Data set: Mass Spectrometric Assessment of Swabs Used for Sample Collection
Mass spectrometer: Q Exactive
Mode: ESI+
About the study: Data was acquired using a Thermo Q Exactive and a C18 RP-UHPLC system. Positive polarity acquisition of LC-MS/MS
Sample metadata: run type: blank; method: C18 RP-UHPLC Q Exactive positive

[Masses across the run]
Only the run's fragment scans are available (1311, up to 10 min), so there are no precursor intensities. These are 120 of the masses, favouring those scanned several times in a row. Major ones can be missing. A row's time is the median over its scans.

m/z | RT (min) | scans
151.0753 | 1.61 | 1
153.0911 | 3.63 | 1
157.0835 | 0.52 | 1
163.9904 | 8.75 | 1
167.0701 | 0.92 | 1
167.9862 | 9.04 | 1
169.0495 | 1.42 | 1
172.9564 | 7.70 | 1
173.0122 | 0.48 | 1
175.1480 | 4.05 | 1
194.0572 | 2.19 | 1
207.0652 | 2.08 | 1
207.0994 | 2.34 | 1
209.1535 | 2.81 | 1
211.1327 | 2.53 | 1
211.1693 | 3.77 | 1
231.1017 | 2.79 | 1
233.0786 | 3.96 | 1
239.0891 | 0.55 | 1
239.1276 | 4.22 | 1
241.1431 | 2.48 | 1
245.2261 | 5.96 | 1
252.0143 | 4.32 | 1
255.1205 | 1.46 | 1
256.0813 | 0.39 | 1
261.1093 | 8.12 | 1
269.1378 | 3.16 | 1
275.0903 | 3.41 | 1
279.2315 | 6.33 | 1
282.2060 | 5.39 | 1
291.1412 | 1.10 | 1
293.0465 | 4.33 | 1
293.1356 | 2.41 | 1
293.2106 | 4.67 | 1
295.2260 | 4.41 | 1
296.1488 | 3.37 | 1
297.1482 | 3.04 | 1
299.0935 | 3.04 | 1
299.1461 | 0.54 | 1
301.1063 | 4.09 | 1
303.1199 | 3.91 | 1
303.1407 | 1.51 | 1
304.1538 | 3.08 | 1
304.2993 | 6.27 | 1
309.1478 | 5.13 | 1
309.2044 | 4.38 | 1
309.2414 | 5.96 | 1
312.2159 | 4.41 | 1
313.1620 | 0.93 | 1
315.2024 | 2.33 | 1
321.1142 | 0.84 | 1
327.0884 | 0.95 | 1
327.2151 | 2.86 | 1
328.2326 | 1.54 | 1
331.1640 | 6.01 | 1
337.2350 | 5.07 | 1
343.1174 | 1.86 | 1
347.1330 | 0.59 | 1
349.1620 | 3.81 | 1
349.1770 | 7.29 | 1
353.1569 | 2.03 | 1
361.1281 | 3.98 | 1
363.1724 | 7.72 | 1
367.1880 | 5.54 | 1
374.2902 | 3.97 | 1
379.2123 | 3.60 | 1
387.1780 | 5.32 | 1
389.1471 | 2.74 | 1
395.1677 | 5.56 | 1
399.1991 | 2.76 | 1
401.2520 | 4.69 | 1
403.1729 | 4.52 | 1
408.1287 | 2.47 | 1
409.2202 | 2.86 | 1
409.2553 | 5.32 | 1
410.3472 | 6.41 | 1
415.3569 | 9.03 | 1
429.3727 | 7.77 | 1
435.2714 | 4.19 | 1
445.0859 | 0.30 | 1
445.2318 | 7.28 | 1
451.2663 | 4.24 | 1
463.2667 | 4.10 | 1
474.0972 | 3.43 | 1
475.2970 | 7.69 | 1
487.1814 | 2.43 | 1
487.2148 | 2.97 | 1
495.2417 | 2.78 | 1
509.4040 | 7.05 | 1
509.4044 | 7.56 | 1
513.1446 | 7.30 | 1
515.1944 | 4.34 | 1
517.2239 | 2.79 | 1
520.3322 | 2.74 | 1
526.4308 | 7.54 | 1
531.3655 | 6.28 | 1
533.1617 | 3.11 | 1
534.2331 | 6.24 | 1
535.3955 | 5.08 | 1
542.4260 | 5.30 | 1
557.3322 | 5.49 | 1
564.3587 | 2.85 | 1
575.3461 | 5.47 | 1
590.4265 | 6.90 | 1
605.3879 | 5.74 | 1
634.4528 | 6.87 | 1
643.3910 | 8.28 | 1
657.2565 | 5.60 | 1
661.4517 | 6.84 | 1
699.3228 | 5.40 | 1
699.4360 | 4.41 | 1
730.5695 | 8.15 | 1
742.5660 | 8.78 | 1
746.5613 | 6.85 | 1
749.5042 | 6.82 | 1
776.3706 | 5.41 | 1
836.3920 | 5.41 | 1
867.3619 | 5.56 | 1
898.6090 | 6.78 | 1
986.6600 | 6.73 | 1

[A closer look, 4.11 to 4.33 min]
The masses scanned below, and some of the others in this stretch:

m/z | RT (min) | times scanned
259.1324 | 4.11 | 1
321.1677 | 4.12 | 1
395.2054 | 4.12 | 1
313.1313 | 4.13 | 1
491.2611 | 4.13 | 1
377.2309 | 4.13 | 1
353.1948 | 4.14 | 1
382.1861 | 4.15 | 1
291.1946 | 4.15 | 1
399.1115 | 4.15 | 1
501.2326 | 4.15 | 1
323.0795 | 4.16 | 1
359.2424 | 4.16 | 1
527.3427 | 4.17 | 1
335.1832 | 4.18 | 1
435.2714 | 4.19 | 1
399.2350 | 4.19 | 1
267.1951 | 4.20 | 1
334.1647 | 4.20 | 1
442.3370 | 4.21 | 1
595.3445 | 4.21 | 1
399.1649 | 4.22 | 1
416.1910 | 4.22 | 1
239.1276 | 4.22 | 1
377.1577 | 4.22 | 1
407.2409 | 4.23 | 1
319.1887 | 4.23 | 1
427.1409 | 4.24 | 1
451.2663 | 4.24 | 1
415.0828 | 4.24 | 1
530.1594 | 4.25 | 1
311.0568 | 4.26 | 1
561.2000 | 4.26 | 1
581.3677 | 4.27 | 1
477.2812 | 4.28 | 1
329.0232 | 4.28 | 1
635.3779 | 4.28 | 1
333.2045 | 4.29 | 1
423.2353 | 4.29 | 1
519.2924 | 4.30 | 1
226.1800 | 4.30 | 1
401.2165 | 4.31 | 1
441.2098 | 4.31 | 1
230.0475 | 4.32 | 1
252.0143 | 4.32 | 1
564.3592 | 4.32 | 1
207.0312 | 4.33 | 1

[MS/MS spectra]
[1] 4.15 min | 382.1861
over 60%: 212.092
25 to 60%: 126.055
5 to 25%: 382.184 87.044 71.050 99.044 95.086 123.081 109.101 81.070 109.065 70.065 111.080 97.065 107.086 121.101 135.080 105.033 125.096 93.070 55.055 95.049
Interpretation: Formula candidates: C19H28NO7+, score 0.85. Assuming C19H28NO7+: fragments: 212.092 C10H14NO4+, 123.081 C8H11O+, 99.044 C5H7O2+, 95.086 C7H11+, 87.044 C4H7O2+, 71.050 C4H7O+.

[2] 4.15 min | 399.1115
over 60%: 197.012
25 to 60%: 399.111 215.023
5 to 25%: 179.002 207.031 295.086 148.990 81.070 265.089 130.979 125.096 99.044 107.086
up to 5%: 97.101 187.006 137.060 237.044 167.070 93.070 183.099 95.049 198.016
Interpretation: Formula candidates: C19H19N4O4S+, score 0.53. The first would be C19H18N4O4S as [M+H]+. Assuming C19H19N4O4S+: peaks explained: 295.086 C12H15N4O3S+, 215.023 C6H7N4O3S+, 197.012 C6H5N4O2S+.

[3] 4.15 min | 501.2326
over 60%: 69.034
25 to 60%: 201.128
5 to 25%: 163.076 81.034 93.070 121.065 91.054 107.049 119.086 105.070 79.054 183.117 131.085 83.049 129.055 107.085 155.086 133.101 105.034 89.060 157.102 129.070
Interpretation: Formula only (level 4): ion C24H37O11+; adduct uncertain.

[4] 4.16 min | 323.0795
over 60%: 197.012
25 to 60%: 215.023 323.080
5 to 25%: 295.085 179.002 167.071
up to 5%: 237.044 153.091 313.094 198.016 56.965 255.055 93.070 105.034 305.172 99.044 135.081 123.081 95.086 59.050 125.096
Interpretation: Reads as metal adduct ion.

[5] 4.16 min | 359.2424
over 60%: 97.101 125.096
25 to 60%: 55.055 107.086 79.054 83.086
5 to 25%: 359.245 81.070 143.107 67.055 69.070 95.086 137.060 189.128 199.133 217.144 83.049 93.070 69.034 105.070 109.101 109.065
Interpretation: Formula candidates: C19H35O6+, score 0.89. The first would be C19H34O6 as [M+H]+. Fragments with one fitting formula: 125.096 C8H13O+, 107.086 C8H11+, 97.101 C7H13+, 79.054 C6H7+, 55.055 C4H7+.

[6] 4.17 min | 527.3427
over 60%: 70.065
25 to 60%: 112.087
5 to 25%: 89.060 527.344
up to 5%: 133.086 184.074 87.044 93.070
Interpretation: Formula candidates: C26H47N4O7+, score 0.19. Fragments with one fitting formula: 112.087 C5H10N3+, 89.060 C4H9O2+, 70.065 C4H8N+. Often a marker: 70.065 (proline immonium); isomers are possible.

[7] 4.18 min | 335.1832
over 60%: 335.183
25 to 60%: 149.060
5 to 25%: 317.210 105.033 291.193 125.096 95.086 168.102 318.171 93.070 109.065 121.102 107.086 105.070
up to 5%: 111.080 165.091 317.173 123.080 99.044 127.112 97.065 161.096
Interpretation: Tentative composition C17H28NaO5+. Another ion of the same compound would help confirm this.

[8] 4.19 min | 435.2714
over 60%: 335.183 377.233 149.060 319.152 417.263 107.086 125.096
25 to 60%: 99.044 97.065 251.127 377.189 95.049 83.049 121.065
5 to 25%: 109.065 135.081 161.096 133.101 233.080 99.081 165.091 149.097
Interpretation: Formula candidates: C23H40NaO6+, score 0.31. Fragments with one fitting formula: 125.096 C8H13O+, 107.086 C8H11+, 99.044 C5H7O2+, 97.065 C6H9O+, 95.049 C6H7O+.

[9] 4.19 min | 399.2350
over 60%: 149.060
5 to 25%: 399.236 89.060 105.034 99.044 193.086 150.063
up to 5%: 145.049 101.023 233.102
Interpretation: Likely formula C19H36O7 ([M+Na]+, ion C19H36NaO7+). A better scan would help confirm this.

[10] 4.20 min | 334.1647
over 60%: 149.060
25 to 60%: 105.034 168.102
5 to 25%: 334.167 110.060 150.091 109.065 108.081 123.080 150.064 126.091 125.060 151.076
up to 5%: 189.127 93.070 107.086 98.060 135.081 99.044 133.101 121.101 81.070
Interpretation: Fragment formulas: 168.102 C9H14NO2+, 149.060 C9H9O2+, 110.060 C6H8NO+, 105.034 C7H5O+. Likely formula C18H23NO5 ([M+H]+, ion C18H24NO5+).

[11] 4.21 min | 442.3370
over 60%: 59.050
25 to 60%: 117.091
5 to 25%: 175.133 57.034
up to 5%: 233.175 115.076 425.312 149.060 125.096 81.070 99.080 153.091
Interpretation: Fragment formulas: 175.133 C9H19O3+, 117.091 C6H13O2+, 59.050 C3H7O+, 57.034 C3H5O+. [M+NH4]+ of C21H44O8, probably PPG (7), CC(O)COC(C)COC(C)COC(C)COC(C)COC(C)COC(C)CO.
Ranked candidates for C21H44O8 [M+NH4]+: PPG (7), CC(O)COC(C)COC(C)COC(C)COC(C)COC(C)COC(C)CO, p=0.85 | CC(O)COCC(C)OCC(C)OCC(C)OCC(C)OCC(C)OCC(C)O, p=0.03 | none of these, p=0.12

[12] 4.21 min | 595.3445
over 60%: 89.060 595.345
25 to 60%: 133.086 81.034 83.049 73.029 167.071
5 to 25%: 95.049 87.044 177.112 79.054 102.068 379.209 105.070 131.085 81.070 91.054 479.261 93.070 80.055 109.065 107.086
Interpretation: Formula candidates: C30H52NaO10+, score 0.27. Fragments with one fitting formula: 133.086 C6H13O3+, 89.060 C4H9O2+, 83.049 C5H7O+, 81.034 C5H5O+, 73.029 C3H5O2+. Often a marker: 133.086 (polyethylene glycol unit), 89.060 (polyethylene glycol unit); isomers are possible.

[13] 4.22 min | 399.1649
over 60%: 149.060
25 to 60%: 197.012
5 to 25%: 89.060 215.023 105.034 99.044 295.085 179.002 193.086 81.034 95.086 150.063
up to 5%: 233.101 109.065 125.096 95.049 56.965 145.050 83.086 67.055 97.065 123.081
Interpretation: Assigned ions: 149.060 C9H9O2+, 89.060 C4H9O2+. Likely formula C19H26O9 ([M+H]+, ion C19H27O9+).
Ranked candidates for C19H26O9 [M+H]+: O=C(CCC(=O)OCCOCCOC(=O)c1ccccc1)OCCOCCO (in silico), p=0.13 | O=C(O)CCC(=O)OCCOCCOCCOCCOC(=O)c1ccccc1 (in silico), p=0.03 | none of these, p=0.84

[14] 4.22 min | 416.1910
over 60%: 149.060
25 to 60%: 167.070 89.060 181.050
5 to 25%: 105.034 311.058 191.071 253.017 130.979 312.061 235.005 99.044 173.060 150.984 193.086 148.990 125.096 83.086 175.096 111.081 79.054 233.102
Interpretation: Elutes with scan 13, and together they fit one molecule, C19H26O9, as [M+H]+ there and [M+NH4]+ here. The ion is then C19H30NO9+.

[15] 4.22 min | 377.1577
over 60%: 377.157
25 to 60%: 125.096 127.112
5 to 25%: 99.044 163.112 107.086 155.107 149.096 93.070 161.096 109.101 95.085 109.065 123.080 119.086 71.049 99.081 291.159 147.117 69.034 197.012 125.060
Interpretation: Formula candidates: C20H25O7+, score 0.38. Fragments with one fitting formula: 163.112 C11H15O+, 127.112 C8H15O+, 125.096 C8H13O+, 107.086 C8H11+, 99.044 C5H7O2+.

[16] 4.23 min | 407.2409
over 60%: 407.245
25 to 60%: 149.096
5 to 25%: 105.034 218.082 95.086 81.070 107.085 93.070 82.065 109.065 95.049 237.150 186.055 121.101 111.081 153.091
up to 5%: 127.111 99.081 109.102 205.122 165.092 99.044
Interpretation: Fragments with one fitting formula: 149.096 C10H13O+, 107.085 C8H11+, 95.086 C7H11+, 93.070 C7H9+, 81.070 C6H9+.

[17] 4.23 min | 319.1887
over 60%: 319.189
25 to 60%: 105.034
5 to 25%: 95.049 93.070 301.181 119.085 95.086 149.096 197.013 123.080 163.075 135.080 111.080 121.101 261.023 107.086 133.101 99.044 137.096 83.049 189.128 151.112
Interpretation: Formula candidates: C19H27O4+, score 0.80. Assuming C19H27O4+: assigned ions: 119.085 C9H11+, 105.034 C7H5O+, 95.049 C6H7O+, 93.070 C7H9+.

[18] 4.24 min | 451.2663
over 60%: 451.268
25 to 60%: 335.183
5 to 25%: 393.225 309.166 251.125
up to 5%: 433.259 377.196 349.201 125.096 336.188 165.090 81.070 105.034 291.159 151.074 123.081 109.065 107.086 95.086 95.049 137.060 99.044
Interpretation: Fragments with one fitting formula: 125.096 C8H13O+, 81.070 C6H9+.

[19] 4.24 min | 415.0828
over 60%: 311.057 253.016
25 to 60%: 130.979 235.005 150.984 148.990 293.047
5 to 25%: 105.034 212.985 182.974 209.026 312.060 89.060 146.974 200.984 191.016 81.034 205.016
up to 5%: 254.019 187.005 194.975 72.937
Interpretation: Likely iron adduct ion: FeC17H26NO5Cl+.

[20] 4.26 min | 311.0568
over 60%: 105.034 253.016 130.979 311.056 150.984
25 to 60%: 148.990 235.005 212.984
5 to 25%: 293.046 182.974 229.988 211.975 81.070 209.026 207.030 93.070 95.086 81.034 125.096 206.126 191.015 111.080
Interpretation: Precursor loses H2O to 293.046. Fragments with one fitting formula: 125.096 C8H13O+, 95.086 C7H11+, 93.070 C7H9+, 81.070 C6H9+, 81.034 C5H5O+.

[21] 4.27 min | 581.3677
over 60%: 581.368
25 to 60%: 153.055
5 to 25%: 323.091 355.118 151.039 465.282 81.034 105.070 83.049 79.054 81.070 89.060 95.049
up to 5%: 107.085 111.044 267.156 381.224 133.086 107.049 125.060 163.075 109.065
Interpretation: Fragments with one fitting formula: 153.055 C8H9O3+, 105.070 C8H9+, 83.049 C5H7O+, 81.034 C5H5O+, 79.054 C6H7+.

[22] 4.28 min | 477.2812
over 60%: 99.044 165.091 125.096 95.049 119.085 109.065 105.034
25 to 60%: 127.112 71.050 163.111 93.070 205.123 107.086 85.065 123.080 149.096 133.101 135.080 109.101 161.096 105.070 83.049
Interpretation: Formula candidates: C22H41N2O9+, score 0.15. Fragments with one fitting formula: 125.096 C8H13O+, 119.085 C9H11+, 109.065 C7H9O+, 99.044 C5H7O2+, 95.049 C6H7O+.

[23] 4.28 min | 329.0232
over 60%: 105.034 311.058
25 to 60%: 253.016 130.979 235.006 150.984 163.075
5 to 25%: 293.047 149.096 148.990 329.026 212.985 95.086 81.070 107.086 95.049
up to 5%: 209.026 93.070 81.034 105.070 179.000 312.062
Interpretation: Precursor loses HCl to 293.047. Fragments with one fitting formula: 107.086 C8H11+, 95.086 C7H11+, 95.049 C6H7O+, 81.070 C6H9+.

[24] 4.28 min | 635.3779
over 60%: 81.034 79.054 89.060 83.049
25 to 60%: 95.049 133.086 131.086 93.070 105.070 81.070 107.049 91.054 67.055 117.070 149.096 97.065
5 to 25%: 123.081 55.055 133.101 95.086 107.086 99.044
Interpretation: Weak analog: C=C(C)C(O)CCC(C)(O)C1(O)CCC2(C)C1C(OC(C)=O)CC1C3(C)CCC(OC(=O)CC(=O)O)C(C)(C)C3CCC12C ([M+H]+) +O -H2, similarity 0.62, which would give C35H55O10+. Formula candidates: C35H55O10+, score 0.76. Assuming C35H55O10+: assigned product ions: 95.049 C6H7O+, 83.049 C5H7O+, 81.034 C5H5O+, 79.054 C6H7+.

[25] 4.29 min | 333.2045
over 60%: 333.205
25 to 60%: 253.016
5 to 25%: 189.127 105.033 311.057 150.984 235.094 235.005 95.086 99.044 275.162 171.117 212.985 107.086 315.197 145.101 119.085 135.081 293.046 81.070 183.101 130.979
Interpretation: Composition C20H29O4+; not identified further. A better scan would help confirm this.

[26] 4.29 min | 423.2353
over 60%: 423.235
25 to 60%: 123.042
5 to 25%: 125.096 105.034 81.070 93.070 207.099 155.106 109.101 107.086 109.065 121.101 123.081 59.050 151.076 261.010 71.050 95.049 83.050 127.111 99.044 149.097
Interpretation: Formula candidates: C21H36NaO7+, score 0.17. Fragments with one fitting formula: 125.096 C8H13O+, 109.101 C8H13+, 107.086 C8H11+, 93.070 C7H9+, 81.070 C6H9+.

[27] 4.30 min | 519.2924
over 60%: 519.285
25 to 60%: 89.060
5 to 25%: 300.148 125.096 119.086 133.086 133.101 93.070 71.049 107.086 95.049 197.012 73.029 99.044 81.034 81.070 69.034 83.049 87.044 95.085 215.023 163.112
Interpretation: Fragments with one fitting formula: 133.101 C10H13+, 133.086 C6H13O3+, 125.096 C8H13O+, 119.086 C9H11+, 89.060 C4H9O2+. Often a marker: 133.086 (polyethylene glycol unit), 89.060 (polyethylene glycol unit); isomers are possible.

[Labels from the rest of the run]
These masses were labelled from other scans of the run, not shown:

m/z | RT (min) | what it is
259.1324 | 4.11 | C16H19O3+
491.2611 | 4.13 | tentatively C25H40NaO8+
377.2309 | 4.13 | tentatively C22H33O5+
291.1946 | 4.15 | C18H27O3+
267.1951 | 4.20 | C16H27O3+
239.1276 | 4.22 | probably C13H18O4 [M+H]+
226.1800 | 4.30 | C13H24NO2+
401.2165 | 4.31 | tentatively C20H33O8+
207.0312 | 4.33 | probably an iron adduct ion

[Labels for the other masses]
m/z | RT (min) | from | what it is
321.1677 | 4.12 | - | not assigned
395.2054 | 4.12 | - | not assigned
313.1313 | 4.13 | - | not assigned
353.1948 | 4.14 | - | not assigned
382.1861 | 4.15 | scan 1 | not assigned
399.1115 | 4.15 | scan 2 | not assigned
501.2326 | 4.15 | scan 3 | C24H37O11+
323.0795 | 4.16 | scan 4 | probably a metal adduct ion
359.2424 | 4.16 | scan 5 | not assigned
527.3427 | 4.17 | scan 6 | not assigned
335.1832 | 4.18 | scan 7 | tentatively C17H28NaO5+
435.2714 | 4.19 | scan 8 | not assigned
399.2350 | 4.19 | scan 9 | probably C19H36O7 [M+Na]+
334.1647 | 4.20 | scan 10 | probably C18H23NO5 [M+H]+
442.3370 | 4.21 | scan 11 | likely PPG (7), C21H44O8 [M+NH4]+, usually a lab contaminant
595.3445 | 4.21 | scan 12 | not assigned
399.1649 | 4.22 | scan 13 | probably C19H26O9 [M+H]+
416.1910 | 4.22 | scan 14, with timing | probably [M+NH4]+ of the molecule that gives 399.1649 (C19H26O9)
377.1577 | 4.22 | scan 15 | not assigned
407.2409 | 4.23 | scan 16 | not assigned
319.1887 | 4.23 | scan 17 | not assigned
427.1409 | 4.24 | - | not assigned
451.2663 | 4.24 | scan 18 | not assigned
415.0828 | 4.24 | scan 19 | probably an iron adduct ion
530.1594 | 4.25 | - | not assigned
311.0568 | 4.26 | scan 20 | not assigned
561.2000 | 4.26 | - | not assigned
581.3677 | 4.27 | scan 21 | not assigned
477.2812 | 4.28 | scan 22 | not assigned
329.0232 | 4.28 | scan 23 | not assigned
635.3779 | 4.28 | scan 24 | not assigned
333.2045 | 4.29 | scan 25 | probably C20H29O4+
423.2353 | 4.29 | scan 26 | not assigned
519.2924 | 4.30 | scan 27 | not assigned
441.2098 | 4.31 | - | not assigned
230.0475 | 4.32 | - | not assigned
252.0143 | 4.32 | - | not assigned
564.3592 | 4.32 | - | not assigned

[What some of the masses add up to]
- At 4.22 min, 2 masses probably come from one molecule, C19H26O9: 399.1649 [M+H]+ and 416.1910 [M+NH4]+.